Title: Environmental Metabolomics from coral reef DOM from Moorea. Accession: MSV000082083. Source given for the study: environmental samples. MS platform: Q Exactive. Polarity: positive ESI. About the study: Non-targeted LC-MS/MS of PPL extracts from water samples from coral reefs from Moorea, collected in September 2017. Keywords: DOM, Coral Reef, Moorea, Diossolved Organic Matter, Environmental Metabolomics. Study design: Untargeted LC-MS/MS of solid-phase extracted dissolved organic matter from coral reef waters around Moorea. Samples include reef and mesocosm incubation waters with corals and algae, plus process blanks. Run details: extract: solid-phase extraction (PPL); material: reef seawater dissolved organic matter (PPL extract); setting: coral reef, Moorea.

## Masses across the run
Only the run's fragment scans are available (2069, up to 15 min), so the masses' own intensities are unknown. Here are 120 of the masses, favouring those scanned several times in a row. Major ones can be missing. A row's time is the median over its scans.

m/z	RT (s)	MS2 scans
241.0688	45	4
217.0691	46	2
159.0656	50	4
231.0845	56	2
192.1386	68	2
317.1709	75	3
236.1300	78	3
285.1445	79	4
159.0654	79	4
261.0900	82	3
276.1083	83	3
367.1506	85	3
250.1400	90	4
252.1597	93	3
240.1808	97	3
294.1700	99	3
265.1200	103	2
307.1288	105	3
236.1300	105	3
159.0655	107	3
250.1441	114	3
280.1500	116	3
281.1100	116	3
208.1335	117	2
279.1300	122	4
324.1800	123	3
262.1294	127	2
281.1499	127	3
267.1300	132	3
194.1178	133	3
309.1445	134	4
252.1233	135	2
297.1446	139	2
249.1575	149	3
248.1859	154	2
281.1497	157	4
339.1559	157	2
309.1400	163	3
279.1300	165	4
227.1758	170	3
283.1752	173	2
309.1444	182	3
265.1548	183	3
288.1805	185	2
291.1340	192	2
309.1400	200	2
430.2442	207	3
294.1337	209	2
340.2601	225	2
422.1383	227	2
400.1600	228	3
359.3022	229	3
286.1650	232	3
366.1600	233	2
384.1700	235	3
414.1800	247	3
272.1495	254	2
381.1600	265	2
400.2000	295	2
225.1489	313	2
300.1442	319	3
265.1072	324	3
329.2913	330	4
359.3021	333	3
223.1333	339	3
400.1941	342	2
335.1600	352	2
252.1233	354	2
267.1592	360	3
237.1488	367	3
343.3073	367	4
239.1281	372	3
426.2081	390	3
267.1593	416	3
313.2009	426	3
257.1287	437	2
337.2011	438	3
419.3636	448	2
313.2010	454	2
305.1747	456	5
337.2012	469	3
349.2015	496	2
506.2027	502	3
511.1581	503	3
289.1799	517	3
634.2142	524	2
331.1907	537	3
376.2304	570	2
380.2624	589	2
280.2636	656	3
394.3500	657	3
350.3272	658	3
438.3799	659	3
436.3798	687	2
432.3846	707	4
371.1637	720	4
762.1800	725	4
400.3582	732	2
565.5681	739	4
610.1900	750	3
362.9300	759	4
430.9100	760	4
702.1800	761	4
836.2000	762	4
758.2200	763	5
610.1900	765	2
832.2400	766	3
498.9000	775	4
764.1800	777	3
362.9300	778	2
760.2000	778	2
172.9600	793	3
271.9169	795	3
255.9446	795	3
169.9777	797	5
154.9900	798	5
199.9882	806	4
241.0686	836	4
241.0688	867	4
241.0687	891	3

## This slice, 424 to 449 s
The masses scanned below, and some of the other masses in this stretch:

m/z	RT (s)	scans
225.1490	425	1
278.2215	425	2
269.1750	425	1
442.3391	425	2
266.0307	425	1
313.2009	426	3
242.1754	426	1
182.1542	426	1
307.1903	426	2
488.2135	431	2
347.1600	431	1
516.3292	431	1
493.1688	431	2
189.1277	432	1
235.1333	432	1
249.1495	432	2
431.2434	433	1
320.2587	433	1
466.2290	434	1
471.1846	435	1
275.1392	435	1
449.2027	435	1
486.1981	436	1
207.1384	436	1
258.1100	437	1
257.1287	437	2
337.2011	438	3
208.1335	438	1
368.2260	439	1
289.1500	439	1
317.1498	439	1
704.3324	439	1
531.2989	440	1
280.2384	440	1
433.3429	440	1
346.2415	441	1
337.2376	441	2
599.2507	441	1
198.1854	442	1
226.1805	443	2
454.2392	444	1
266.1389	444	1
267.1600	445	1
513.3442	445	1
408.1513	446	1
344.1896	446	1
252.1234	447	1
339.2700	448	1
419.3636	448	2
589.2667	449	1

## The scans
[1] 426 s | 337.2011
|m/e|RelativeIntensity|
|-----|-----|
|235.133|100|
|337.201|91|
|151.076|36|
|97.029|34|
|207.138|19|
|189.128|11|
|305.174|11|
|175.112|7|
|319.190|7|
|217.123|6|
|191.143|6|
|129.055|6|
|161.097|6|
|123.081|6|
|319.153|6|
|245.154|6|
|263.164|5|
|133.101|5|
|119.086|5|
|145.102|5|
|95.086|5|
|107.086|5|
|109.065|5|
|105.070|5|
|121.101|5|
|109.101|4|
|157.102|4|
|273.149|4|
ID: Ion formula C19H29O5+; adduct and structure open. (p = 1.00).
Annotated peaks: 95.086 C7H11+ | 97.029 C5H5O2+ | 105.070 C8H9+ | 107.086 C8H11+ | 109.065 C7H9O+ | 109.101 C8H13+ | 119.086 C9H11+ | 121.101 C9H13+ | 123.081 C8H11O+ | 129.055 C6H9O3+ | 133.101 C10H13+ | 145.102 C11H13+ | 151.076 C9H11O2+ | 157.102 C12H13+ | 161.097 C11H13O+ | 175.112 C12H15O+ | 189.128 C13H17O+ | 191.143 C13H19O+ | 207.138 C13H19O2+ | 217.123 C14H17O2+ | 235.133 C14H19O3+ | 245.154 C16H21O2+ (C3H8O3 lost) | 263.164 C16H23O3+ (C3H6O2 lost) | 273.149 C17H21O3+ | 305.174 C18H25O4+ (CH4O lost) | 319.190 C19H27O4+ (H2O lost) | 337.201 C19H29O5+ precursor

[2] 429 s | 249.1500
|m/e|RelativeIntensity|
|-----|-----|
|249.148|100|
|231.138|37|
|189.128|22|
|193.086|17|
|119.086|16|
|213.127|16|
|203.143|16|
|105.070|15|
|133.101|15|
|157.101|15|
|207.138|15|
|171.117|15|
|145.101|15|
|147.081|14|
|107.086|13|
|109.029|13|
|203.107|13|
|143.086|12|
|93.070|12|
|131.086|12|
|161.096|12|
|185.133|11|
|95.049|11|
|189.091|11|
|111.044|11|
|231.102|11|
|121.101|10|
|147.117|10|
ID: Ion formula C15H21O3+; adduct and structure open. (p = 0.92).
Annotated peaks: 93.070 C7H9+ | 95.049 C6H7O+ | 105.070 C8H9+ | 107.086 C8H11+ | 109.029 C6H5O2+ | 111.044 C6H7O2+ | 119.086 C9H11+ | 121.101 C9H13+ | 131.086 C10H11+ | 133.101 C10H13+ | 143.086 C11H11+ | 145.101 C11H13+ | 147.081 C10H11O+ | 147.117 C11H15+ | 157.101 C12H13+ (C3H8O3 lost) | 161.096 C11H13O+ (C4H8O2 lost) | 171.117 C13H15+ (C2H6O3 lost) | 185.133 C14H17+ (CH2O2 + H2O lost) | 189.091 C12H13O2+ (C3H8O lost) | 189.128 C13H17O+ (C2H4O2 lost) | 193.086 C11H13O3+ (C4H8 lost) | 203.107 C13H15O2+ (C2H6O lost) | 203.143 C14H19O+ (CH2O2 lost) | 207.138 C13H19O2+ (C2H2O lost) | 213.127 C15H17O+ (2 H2O lost) | 231.138 C15H19O2+ (H2O lost) | 249.148 C15H21O3+ precursor
Candidates for C15H20O3 [M+H]+, with the chance of each: 0.09 Damsin, C=C1C(=O)OC2C1CCC(C)C1CCC(=O)C12C | 0.08 parthenolide, C=C1C(=O)OC2C1CCC(C)=CCCC1(C)OC21 | 0.83 other

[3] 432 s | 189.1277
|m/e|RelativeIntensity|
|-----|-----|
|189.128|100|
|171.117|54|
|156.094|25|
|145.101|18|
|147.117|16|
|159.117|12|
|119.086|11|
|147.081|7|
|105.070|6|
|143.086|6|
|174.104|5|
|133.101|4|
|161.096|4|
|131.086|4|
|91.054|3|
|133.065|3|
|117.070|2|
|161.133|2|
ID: Ion formula C13H17O+; adduct and structure open. (p = 1.00).
Annotated peaks: 91.054 C7H7+ (C6H10O lost) | 105.070 C8H9+ (C5H8O lost) | 117.070 C9H9+ (C4H8O lost) | 119.086 C9H11+ (C4H6O lost) | 131.086 C10H11+ (C3H6O lost) | 133.065 C9H9O+ (C4H8 lost) | 133.101 C10H13+ (C3H4O lost) | 143.086 C11H11+ (C2H6O lost) | 145.101 C11H13+ (C2H4O lost) | 147.081 C10H11O+ (C3H6 lost) | 147.117 C11H15+ (C2H2O lost) | 156.094 C12H12+• | 159.117 C12H15+ (CH2O lost) | 161.096 C11H13O+ (C2H4 lost) | 161.133 C12H17+ (CO lost) | 171.117 C13H15+ (H2O lost) | 174.104 C12H14O+• | 189.128 C13H17O+ precursor

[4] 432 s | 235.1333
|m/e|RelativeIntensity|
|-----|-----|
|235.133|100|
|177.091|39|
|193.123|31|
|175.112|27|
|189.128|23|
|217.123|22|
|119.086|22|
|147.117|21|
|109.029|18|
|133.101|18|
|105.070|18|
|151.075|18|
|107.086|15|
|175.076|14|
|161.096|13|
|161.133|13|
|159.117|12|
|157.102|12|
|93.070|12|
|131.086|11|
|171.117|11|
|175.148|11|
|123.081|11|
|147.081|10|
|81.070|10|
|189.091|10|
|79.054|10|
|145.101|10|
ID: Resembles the [M+H]+ spectrum of Eremofortin B (CC(C)=C1CC2(C)C(=CC1=O)C1OC1C(O)C2C, m/z 249.1485); the precursor differs by -CH2. So [M+H]+ of C14H18O3. The scaffold is a hypothesis.
Annotated peaks: 79.054 C6H7+ | 81.070 C6H9+ | 93.070 C7H9+ | 105.070 C8H9+ | 107.086 C8H11+ | 119.086 C9H11+ | 123.081 C8H11O+ | 131.086 C10H11+ | 133.101 C10H13+ | 145.101 C11H13+ (C3H6O3 lost) | 147.081 C10H11O+ (C4H8O2 lost) | 147.117 C11H15+ (C3H4O3 lost) | 151.075 C9H11O2+ (C5H8O lost) | 157.102 C12H13+ (C2H6O3 lost) | 159.117 C12H15+ (C2H4O3 lost) | 161.096 C11H13O+ (C3H6O2 lost) | 161.133 C12H17+ (C2H2O3 lost) | 171.117 C13H15+ (CH2O2 + H2O lost) | 175.076 C11H11O2+ (C3H8O lost) | 175.112 C12H15O+ (C2H4O2 lost) | 177.091 C11H13O2+ (C3H6O lost) | 189.091 C12H13O2+ (C2H6O lost) | 189.128 C13H17O+ (CH2O2 lost) | 217.123 C14H17O2+ (H2O lost) | 235.133 C14H19O3+ precursor

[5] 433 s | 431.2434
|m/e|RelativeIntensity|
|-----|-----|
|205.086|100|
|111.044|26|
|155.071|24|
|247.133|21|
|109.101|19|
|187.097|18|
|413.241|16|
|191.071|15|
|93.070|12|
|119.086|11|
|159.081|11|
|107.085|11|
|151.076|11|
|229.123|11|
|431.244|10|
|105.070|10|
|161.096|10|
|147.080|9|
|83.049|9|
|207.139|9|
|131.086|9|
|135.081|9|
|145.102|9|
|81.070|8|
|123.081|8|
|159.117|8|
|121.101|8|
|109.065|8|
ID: Tentative composition C25H35O6+. (p = 0.81).
Annotated peaks: 81.070 C6H9+ | 83.049 C5H7O+ | 93.070 C7H9+ | 105.070 C8H9+ | 107.085 C8H11+ | 109.065 C7H9O+ | 109.101 C8H13+ | 111.044 C6H7O2+ | 119.086 C9H11+ | 121.101 C9H13+ | 123.081 C8H11O+ | 131.086 C10H11+ | 135.081 C9H11O+ | 145.102 C11H13+ | 147.080 C10H11O+ | 151.076 C9H11O2+ | 155.071 C8H11O3+ | 159.081 C11H11O+ | 159.117 C12H15+ | 161.096 C11H13O+ | 187.097 C9H15O4+ | 191.071 C11H11O3+ | 205.086 C12H13O3+ | 207.139 C13H19O2+ | 229.123 C15H17O2+ | 247.133 C15H19O3+ | 431.244 C25H35O6+ precursor

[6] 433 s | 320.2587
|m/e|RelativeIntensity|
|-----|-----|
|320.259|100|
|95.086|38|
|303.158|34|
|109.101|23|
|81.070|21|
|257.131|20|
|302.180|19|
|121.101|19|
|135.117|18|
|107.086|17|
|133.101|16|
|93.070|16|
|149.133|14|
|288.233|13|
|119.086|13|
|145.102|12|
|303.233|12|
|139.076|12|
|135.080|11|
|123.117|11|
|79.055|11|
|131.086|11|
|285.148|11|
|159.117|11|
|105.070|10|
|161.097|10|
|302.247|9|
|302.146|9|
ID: Ion formula C20H34NO2+; adduct and structure open. (p = 1.00).
Annotated peaks: 79.055 C6H7+ | 81.070 C6H9+ | 93.070 C7H9+ | 95.086 C7H11+ | 105.070 C8H9+ | 107.086 C8H11+ | 109.101 C8H13+ | 119.086 C9H11+ | 121.101 C9H13+ | 123.117 C9H15+ | 131.086 C10H11+ | 133.101 C10H13+ | 135.080 C9H11O+ | 135.117 C10H15+ | 139.076 C8H11O2+ | 145.102 C11H13+ | 149.133 C11H17+ | 159.117 C12H15+ | 161.097 C11H13O+ | 288.233 C19H30NO+ (CH4O lost) | 303.233 C20H31O2+ (NH3 lost) | 320.259 C20H34NO2+ precursor

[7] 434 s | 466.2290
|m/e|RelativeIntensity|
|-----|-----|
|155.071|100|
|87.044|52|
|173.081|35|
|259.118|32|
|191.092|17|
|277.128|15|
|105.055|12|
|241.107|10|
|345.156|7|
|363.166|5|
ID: Likely CC(O)CC(=O)OC(C)CC(=O)OC(C)CC(=O)OC(C)CC(=O)OC(C)CC(=O)O (C20H32O11, [M+NH4]+). (p = 0.74).
Annotated peaks: 87.044 C4H7O2+ | 105.055 C4H9O3+ | 155.071 C8H11O3+ | 173.081 C8H13O4+ | 191.092 C8H15O5+ | 241.107 C12H17O5+ | 259.118 C12H19O6+ | 277.128 C12H21O7+ | 345.156 C16H25O8+ | 363.166 C16H27O9+
Candidates for C20H32O11 [M+NH4]+, with the chance of each: 0.74 CC(O)CC(=O)OC(C)CC(=O)OC(C)CC(=O)OC(C)CC(=O)OC(C)CC(=O)O | 0.26 other

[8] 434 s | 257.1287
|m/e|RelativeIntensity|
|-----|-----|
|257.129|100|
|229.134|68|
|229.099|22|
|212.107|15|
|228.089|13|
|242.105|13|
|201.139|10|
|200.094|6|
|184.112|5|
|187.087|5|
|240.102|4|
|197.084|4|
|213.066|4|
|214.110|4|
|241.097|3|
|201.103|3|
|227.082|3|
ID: Ion formula C15H17N2O2+; adduct and structure open. (p = 1.00).
Annotated peaks: 184.112 C13H14N+ (C2H3NO2 lost) | 187.087 C11H11N2O+ (C4H6O lost) | 201.103 C12H13N2O+ (C3H4O lost) | 201.139 C13H17N2+ (C2O2 lost) | 212.107 C14H14NO+ (CH3NO lost) | 213.066 C12H9N2O2+ (C3H8 lost) | 227.082 C13H11N2O2+ (C2H6 lost) | 228.089 C13H12N2O2+• | 229.134 C14H17N2O+ (CO lost) | 240.102 C15H14NO2+ (NH3 lost) | 241.097 C14H13N2O2+ (CH4 lost) | 242.105 C14H14N2O2+• | 257.129 C15H17N2O2+ precursor

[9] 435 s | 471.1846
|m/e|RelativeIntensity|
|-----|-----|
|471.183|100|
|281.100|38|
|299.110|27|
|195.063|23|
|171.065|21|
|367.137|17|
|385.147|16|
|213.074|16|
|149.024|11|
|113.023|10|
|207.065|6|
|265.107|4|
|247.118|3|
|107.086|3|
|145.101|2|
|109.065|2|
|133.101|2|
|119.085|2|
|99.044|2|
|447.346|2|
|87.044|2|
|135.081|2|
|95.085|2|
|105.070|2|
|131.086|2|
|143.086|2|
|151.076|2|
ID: Appears at about the same time as scan 7, and the two masses fit one molecule, C20H32O11, as [M+NH4]+ there and [M+Na]+ here. Likely CC(O)CC(=O)OC(C)CC(=O)OC(C)CC(=O)OC(C)CC(=O)OC(C)CC(=O)O (C20H32O11, [M+Na]+). (p = 0.74).
Annotated peaks: 87.044 C4H7O2+ | 95.085 C7H11+ | 99.044 C5H7O2+ | 105.070 C8H9+ | 107.086 C8H11+ | 109.065 C7H9O+ | 113.023 C5H5O3+ | 119.085 C9H11+ | 131.086 C10H11+ | 133.101 C10H13+ | 135.081 C9H11O+ | 143.086 C11H11+ | 145.101 C11H13+ | 149.024 C8H5O3+ | 151.076 C9H11O2+ | 171.065 C8H11O4+ | 195.063 C8H12NaO4+ | 207.065 C11H11O4+ | 213.074 C8H14NaO5+ | 247.118 C11H19O6+ | 265.107 C14H17O5+ | 281.100 C12H18NaO6+ | 299.110 C12H20NaO7+ | 367.137 C16H24NaO8+ | 385.147 C16H26NaO9+ (C4H6O2 lost) | 471.183 C20H32NaO11+ precursor
Candidates for C20H32O11 [M+Na]+, with the chance of each: 0.74 CC(O)CC(=O)OC(C)CC(=O)OC(C)CC(=O)OC(C)CC(=O)OC(C)CC(=O)O | 0.26 other

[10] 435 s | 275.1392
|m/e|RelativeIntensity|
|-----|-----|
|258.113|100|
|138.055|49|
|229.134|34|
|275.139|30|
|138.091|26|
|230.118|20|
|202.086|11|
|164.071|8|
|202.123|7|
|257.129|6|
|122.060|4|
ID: Ion formula C15H19N2O3+; adduct and structure open. (p = 0.98).
Annotated peaks: 122.060 C7H8NO+ | 138.055 C7H8NO2+ | 138.091 C8H12NO+ | 164.071 C9H10NO2+ | 202.086 C12H12NO2+ (C3H7NO lost) | 202.123 C13H16NO+ (C2H3NO2 lost) | 229.134 C14H17N2O+ (CH2O2 lost) | 230.118 C14H16NO2+ (CH3NO lost) | 257.129 C15H17N2O2+ (H2O lost) | 258.113 C15H16NO3+ (NH3 lost) | 275.139 C15H19N2O3+ precursor

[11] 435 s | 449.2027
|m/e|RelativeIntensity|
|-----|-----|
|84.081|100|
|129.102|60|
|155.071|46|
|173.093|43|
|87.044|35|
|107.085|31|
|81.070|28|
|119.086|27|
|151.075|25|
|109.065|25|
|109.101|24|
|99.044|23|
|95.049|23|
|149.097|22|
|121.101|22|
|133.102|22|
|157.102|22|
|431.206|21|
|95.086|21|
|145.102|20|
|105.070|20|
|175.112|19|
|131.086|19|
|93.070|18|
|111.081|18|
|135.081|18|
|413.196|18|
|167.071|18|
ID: By mass alone: 167.071 C9H11O3+, 157.102 C12H13+, 155.071 C8H11O3+, 149.097 C10H13O+, 145.102 C11H13+, 135.081 C9H11O+, 133.102 C10H13+, 131.086 C10H11+, 129.102 C6H13N2O+, 121.101 C9H13+, 119.086 C9H11+, 111.081 C7H11O+, 109.101 C8H13+, 109.065 C7H9O+, 107.085 C8H11+, 105.070 C8H9+, 99.044 C5H7O2+, 95.086 C7H11+, 95.049 C6H7O+, 93.070 C7H9+, 87.044 C4H7O2+, 84.081 C5H10N+, 81.070 C6H9+. Commonly read as 84.081 (lysine or pipecolate immonium), though other structures fit.

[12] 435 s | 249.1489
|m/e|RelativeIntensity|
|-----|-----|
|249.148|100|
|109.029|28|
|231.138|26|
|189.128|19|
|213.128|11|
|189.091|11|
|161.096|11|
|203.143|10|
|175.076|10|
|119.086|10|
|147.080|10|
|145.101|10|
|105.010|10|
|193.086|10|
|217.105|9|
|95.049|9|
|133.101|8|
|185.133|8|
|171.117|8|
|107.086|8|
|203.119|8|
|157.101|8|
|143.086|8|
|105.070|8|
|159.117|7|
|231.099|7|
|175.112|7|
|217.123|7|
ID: Ion formula C15H21O3+; adduct and structure open. (p = 1.00).
Annotated peaks: 95.049 C6H7O+ | 105.070 C8H9+ | 107.086 C8H11+ | 109.029 C6H5O2+ | 119.086 C9H11+ | 133.101 C10H13+ | 143.086 C11H11+ | 145.101 C11H13+ | 147.080 C10H11O+ | 157.101 C12H13+ (C3H8O3 lost) | 159.117 C12H15+ (C3H6O3 lost) | 161.096 C11H13O+ (C4H8O2 lost) | 171.117 C13H15+ (C2H6O3 lost) | 175.076 C11H11O2+ (C4H10O lost) | 175.112 C12H15O+ (C3H6O2 lost) | 185.133 C14H17+ (CH2O2 + H2O lost) | 189.091 C12H13O2+ (C3H8O lost) | 189.128 C13H17O+ (C2H4O2 lost) | 193.086 C11H13O3+ (C4H8 lost) | 203.143 C14H19O+ (CH2O2 lost) | 213.128 C15H17O+ (2 H2O lost) | 217.123 C14H17O2+ (CH4O lost) | 231.138 C15H19O2+ (H2O lost) | 249.148 C15H21O3+ precursor

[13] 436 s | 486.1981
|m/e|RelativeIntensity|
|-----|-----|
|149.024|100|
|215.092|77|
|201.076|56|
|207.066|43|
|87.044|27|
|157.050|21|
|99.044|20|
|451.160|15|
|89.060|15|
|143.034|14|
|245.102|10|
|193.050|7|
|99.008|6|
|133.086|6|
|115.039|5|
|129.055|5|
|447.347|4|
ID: Tentative composition C22H32NO11+. The call may need more than this one scan. (p = 0.57).
Annotated peaks: 87.044 C4H7O2+ | 89.060 C4H9O2+ | 99.008 C4H3O3+ | 99.044 C5H7O2+ | 115.039 C5H7O3+ | 129.055 C6H9O3+ | 133.086 C6H13O3+ | 143.034 C6H7O4+ | 149.024 C8H5O3+ | 157.050 C7H9O4+ | 193.050 C10H9O4+ | 201.076 C9H13O5+ | 207.066 C11H11O4+ | 215.092 C10H15O5+ | 245.102 C11H17O6+ | 451.160 C22H27O10+ (H2O + NH3 lost)

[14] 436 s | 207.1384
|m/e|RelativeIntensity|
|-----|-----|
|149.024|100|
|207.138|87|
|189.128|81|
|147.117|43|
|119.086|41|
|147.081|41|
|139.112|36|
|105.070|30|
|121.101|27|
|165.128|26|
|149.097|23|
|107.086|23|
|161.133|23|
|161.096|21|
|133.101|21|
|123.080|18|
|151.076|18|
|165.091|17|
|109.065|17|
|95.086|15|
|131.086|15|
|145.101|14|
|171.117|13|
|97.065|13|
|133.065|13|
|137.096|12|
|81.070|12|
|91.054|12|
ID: Ion formula C13H19O2+; adduct and structure open. (p = 1.00).
Annotated peaks: 81.070 C6H9+ | 91.054 C7H7+ | 95.086 C7H11+ | 97.065 C6H9O+ | 105.070 C8H9+ | 107.086 C8H11+ | 109.065 C7H9O+ (C6H10O lost) | 119.086 C9H11+ (C4H8O2 lost) | 121.101 C9H13+ (C4H6O2 lost) | 123.080 C8H11O+ (C5H8O lost) | 131.086 C10H11+ (C3H8O2 lost) | 133.065 C9H9O+ (C4H10O lost) | 133.101 C10H13+ (C3H6O2 lost) | 137.096 C9H13O+ (C4H6O lost) | 139.112 C9H15O+ (C4H4O lost) | 145.101 C11H13+ (C2H6O2 lost) | 147.081 C10H11O+ (C3H8O lost) | 147.117 C11H15+ (C2H4O2 lost) | 149.097 C10H13O+ (C3H6O lost) | 151.076 C9H11O2+ (C4H8 lost) | 161.096 C11H13O+ (C2H6O lost) | 161.133 C12H17+ (CH2O2 lost) | 165.091 C10H13O2+ (C3H6 lost) | 165.128 C11H17O+ (C2H2O lost) | 171.117 C13H15+ (2 H2O lost) | 189.128 C13H17O+ (H2O lost) | 207.138 C13H19O2+ precursor

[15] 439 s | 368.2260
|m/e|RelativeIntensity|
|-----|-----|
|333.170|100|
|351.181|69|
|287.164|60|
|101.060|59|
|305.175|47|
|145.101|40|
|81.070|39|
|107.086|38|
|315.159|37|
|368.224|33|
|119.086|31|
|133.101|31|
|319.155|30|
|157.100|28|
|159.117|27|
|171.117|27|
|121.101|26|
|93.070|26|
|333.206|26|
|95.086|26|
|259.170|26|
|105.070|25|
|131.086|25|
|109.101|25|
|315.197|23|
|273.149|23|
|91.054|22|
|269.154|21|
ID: By mass alone: 159.117 C12H15+, 145.101 C11H13+, 133.101 C10H13+, 131.086 C10H11+, 121.101 C9H13+, 119.086 C9H11+, 109.101 C8H13+, 107.086 C8H11+, 105.070 C8H9+, 101.060 C5H9O2+, 95.086 C7H11+, 93.070 C7H9+, 91.054 C7H7+, 81.070 C6H9+. Commonly read as 91.054 (benzyl or tropylium), though other structures fit.

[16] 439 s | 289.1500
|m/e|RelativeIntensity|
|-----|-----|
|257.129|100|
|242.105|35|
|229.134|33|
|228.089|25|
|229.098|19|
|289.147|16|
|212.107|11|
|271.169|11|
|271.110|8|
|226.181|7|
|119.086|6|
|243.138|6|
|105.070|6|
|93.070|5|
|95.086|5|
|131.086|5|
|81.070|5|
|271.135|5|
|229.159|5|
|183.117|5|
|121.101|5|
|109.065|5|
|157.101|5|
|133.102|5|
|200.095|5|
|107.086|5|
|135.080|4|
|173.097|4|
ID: By mass alone: 81.070 C6H9+.

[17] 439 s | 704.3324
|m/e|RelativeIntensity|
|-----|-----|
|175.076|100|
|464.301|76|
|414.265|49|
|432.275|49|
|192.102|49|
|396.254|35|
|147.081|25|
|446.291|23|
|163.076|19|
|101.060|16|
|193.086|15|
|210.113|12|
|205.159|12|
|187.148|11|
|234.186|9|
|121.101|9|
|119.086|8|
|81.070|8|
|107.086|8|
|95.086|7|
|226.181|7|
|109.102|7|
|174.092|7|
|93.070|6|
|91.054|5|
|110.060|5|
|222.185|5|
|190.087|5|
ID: Tentative formulas, best first: C33H54NO13S+, score 0.24. By mass alone: 121.101 C9H13+, 119.086 C9H11+, 109.102 C8H13+, 107.086 C8H11+, 101.060 C5H9O2+, 95.086 C7H11+, 93.070 C7H9+, 91.054 C7H7+, 81.070 C6H9+.

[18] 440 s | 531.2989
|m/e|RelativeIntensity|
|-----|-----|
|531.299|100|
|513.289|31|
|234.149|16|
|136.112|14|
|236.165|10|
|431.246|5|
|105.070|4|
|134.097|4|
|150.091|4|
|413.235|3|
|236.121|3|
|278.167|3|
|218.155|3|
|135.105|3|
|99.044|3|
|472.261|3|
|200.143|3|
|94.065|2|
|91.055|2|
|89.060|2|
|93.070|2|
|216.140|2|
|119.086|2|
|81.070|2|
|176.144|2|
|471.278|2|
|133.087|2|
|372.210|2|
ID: Tentative formulas, best first: C29H44N2O5P+, score 0.59; C30H44ClN2O4+, score 0.20. If right, neutral C29H43N2O5P, [M+H]+. Under C29H44N2O5P+: fragments: 513.289 C29H42N2O4P+, 472.261 C27H39NO4P+, 471.278 C27H40N2O3P+, 431.246 C24H36N2O3P+, 236.165 C14H22NO2+, 234.149 C14H20NO2+, 218.155 C14H20NO+, 200.143 C14H18N+, 176.144 C12H18N+, 150.091 C9H12NO+, 136.112 C9H14N+, 134.097 C9H12N+, 119.086 C9H11+, 105.070 C8H9+, 99.044 C5H7O2+, 94.065 C6H8N+, 93.070 C7H9+, 91.055 C7H7+, 81.070 C6H9+. Losses from the precursor: H2O to 513.289.

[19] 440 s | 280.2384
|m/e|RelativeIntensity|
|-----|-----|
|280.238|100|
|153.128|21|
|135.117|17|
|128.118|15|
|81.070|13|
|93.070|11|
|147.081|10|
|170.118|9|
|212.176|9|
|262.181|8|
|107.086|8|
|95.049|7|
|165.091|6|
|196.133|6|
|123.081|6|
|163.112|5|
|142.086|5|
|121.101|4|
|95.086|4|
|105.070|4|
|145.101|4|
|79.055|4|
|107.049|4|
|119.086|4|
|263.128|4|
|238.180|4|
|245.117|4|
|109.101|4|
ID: Tentative composition C16H30N3O+. The call may need more than this one scan. (p = 0.51).
Annotated peaks: 79.055 C6H7+ | 81.070 C6H9+ | 93.070 C7H9+ | 95.049 C6H7O+ | 95.086 C7H11+ | 105.070 C8H9+ | 107.049 C7H7O+ | 107.086 C8H11+ | 109.101 C8H13+ | 119.086 C9H11+ | 121.101 C9H13+ | 123.081 C8H11O+ | 128.118 C6H14N3+ | 135.117 C10H15+ | 145.101 C11H13+ | 147.081 C10H11O+ | 153.128 C10H17O+ | 163.112 C11H15O+ | 212.176 C11H22N3O+ (C5H8 lost) | 280.238 C16H30N3O+ precursor

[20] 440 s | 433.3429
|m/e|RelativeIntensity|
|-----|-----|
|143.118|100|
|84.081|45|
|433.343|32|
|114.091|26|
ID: Tentative composition C26H45N2O3+. (p = 0.64).
Annotated peaks: 84.081 C5H10N+ | 114.091 C6H12NO+ | 143.118 C7H15N2O+ | 433.343 C26H45N2O3+ precursor

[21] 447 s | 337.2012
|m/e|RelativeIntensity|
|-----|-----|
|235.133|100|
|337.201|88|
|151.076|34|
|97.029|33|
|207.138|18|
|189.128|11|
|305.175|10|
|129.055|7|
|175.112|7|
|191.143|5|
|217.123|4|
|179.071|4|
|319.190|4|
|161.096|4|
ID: C19H29O5+; most likely C19H28O5 as [M+H]+. No structure assigned. (p = 0.83).
Annotated peaks: 97.029 C5H5O2+ | 129.055 C6H9O3+ | 151.076 C9H11O2+ | 161.096 C11H13O+ | 175.112 C12H15O+ | 179.071 C10H11O3+ | 189.128 C13H17O+ | 191.143 C13H19O+ | 207.138 C13H19O2+ | 217.123 C14H17O2+ | 235.133 C14H19O3+ | 305.175 C18H25O4+ (CH4O lost) | 319.190 C19H27O4+ (H2O lost) | 337.201 C19H29O5+ precursor

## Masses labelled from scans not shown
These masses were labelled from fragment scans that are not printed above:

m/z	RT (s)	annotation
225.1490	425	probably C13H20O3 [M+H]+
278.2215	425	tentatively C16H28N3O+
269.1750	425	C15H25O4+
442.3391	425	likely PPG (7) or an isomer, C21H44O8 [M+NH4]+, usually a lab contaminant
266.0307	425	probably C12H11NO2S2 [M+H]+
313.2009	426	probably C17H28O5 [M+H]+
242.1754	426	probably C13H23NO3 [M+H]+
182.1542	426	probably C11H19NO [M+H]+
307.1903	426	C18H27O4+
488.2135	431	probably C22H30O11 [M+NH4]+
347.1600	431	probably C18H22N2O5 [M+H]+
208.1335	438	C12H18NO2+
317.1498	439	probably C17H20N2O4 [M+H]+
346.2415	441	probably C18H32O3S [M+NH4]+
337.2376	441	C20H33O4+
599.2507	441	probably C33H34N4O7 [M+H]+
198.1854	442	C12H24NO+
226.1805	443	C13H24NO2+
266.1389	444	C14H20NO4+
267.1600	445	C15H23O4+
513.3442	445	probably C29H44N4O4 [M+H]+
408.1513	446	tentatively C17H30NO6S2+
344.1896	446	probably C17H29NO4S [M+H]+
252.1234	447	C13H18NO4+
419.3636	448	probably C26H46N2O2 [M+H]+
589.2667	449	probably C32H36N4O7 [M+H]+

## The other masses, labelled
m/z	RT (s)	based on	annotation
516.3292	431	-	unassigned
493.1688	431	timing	probably [M+Na]+ of the molecule that gives 488.2135 (C22H30O11)
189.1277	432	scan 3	C13H17O+
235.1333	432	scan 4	probably C14H18O3 [M+H]+
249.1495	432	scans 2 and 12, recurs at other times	C15H21O3+ (perhaps background, or a peak's tail)
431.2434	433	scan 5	tentatively C25H35O6+
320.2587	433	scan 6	C20H34NO2+
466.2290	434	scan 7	likely CC(O)CC(=O)OC(C)CC(=O)OC(C)CC(=O)OC(C)CC(=O)OC(C)CC(=O)O, C20H32O11 [M+NH4]+
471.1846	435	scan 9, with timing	probably [M+Na]+ of the molecule that gives 466.2290 (C20H32O11)
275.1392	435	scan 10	C15H19N2O3+
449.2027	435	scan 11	unassigned
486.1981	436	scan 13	tentatively C22H32NO11+
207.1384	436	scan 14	C13H19O2+
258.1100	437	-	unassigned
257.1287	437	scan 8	C15H17N2O2+
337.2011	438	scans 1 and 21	probably C19H28O5 [M+H]+
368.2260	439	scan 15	unassigned
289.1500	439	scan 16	unassigned
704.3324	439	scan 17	unassigned
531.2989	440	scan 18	unassigned
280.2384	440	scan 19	tentatively C16H30N3O+
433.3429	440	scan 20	tentatively C26H45N2O3+
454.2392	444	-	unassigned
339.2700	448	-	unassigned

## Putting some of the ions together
- At 431 s, 2 masses probably come from one molecule, C22H30O11: 488.2135 [M+NH4]+ and 493.1688 [M+Na]+.
- At 434 s, 2 masses probably come from one molecule, likely CC(O)CC(=O)OC(C)CC(=O)OC(C)CC(=O)OC(C)CC(=O)OC(C)CC(=O)O (C20H32O11): 466.2290 [M+NH4]+ and 471.1846 [M+Na]+.